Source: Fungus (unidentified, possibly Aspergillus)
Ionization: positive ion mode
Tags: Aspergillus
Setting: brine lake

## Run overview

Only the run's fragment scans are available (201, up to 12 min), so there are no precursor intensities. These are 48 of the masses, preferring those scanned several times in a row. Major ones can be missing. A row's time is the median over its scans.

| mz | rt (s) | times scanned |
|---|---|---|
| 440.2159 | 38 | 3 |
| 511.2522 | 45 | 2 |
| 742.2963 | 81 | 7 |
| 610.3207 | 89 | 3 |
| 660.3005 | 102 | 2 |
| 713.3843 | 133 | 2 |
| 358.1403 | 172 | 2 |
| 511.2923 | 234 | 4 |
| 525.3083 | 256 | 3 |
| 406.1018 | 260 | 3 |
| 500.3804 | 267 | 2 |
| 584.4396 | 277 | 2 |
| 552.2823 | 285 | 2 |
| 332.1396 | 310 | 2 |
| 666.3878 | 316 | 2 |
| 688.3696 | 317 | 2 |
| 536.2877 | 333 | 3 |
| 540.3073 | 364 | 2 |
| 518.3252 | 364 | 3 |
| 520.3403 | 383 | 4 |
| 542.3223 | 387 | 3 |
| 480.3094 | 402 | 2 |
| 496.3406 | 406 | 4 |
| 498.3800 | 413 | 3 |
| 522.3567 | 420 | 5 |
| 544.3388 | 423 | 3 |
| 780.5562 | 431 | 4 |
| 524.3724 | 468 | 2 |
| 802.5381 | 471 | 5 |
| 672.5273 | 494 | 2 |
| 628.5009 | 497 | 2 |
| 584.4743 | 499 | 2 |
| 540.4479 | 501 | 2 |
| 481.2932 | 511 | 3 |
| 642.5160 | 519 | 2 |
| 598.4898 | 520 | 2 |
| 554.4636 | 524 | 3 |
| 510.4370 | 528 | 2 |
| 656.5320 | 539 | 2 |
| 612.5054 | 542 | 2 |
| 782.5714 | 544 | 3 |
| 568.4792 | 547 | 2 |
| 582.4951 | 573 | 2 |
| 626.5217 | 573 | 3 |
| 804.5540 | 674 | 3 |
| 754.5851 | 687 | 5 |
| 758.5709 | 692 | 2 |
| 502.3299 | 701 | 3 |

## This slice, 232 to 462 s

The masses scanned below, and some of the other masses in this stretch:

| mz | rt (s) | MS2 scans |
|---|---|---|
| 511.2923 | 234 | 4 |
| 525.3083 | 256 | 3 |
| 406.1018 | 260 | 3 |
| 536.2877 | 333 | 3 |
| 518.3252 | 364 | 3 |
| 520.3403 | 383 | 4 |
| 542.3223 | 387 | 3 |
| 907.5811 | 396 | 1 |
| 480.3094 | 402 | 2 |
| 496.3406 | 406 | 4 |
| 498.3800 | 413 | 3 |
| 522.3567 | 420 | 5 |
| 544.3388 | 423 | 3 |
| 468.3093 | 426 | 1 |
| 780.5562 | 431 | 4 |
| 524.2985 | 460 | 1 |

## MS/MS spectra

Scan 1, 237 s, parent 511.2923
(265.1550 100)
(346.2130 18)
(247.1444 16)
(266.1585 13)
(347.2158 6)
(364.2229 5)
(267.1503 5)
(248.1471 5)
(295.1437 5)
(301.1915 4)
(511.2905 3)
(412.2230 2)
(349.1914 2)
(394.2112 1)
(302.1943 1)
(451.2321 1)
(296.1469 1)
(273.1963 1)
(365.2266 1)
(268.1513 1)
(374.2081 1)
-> Likely formula C28H38N4O5 ([M+H]+, ion C28H39N4O5+). Estimated probability 0.95.
Structure candidates for C28H38N4O5 [M+H]+, most likely first:
- Bilaid A, CC(C)C(NC(=O)C(N)Cc1ccccc1)C(=O)NC(C(=O)NC(Cc1ccccc1)C(=O)O)C(C)C 0.44
- CC(C)C(N)C(=O)NC(Cc1ccccc1)C(=O)NC(C(=O)NC(Cc1ccccc1)C(=O)O)C(C)C (in silico) 0.03
- something else 0.53

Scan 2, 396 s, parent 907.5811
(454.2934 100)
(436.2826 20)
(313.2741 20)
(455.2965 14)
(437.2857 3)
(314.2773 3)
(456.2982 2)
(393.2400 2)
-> Composition C42H89N2O14P2+; not identified further. Estimated probability 1.00. Likely class: Glycerophospholipids.

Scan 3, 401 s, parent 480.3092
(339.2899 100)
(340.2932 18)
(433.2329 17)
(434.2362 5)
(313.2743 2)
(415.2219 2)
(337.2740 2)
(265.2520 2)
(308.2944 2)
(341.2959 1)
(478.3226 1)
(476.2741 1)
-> Composition C23H47NO7P+; not identified further. Estimated probability 1.00. Likely class: Glycerophospholipids.

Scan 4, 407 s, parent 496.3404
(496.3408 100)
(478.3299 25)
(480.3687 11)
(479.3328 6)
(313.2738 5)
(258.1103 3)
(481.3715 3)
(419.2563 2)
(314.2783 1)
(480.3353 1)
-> Composition C24H51NO7P+; not identified further. Estimated probability 0.96. Likely class: Glycerophospholipids.

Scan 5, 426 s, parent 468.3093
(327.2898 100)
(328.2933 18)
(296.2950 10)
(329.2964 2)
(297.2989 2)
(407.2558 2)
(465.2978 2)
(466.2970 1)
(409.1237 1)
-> Composition C22H47NO7P+; not identified further. Estimated probability 1.00.

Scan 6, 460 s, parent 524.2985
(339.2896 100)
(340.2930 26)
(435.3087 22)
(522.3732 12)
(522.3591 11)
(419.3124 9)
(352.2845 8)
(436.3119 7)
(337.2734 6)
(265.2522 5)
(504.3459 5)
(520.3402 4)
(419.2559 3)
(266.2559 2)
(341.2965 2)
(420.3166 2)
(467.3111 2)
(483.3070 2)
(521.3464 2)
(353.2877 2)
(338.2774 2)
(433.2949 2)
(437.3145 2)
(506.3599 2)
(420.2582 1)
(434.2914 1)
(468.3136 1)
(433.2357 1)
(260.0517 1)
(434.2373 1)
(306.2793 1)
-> Composition C24H47NO9P+; not identified further. Estimated probability 0.99. Likely class: Glycerophospholipids.

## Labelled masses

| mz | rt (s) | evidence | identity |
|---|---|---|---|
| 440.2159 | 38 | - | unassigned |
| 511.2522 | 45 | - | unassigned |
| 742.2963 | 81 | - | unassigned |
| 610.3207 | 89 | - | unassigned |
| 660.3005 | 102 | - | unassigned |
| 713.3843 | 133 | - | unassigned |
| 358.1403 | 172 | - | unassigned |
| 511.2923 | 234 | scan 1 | probably C28H38N4O5 [M+H]+ |
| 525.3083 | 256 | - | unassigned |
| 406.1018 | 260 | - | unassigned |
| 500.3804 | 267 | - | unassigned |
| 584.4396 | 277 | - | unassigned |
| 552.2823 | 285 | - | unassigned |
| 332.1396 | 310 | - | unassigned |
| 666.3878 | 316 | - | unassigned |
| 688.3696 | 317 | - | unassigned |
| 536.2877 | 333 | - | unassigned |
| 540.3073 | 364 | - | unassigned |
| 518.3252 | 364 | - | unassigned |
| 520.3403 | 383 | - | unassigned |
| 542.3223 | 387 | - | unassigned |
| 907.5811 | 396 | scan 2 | C42H89N2O14P2+ |
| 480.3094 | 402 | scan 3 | C23H47NO7P+ |
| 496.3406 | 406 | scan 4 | C24H51NO7P+ |
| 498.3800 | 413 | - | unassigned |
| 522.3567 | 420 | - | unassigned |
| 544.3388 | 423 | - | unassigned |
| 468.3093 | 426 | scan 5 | C22H47NO7P+ |
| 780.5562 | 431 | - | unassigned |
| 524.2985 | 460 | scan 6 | C24H47NO9P+ |
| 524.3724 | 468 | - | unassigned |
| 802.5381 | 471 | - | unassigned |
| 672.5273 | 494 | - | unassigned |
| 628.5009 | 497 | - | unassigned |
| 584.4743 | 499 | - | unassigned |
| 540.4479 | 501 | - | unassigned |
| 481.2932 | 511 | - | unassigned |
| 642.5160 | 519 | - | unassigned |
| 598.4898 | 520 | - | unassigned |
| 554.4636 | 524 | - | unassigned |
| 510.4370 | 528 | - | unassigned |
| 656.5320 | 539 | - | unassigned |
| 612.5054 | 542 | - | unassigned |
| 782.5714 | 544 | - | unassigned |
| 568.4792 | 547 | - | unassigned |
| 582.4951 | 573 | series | probably a PEG-type polymer or detergent, in a series with steps of C2H4O |
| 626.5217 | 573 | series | probably a PEG-type polymer or detergent, in a series with steps of C2H4O |
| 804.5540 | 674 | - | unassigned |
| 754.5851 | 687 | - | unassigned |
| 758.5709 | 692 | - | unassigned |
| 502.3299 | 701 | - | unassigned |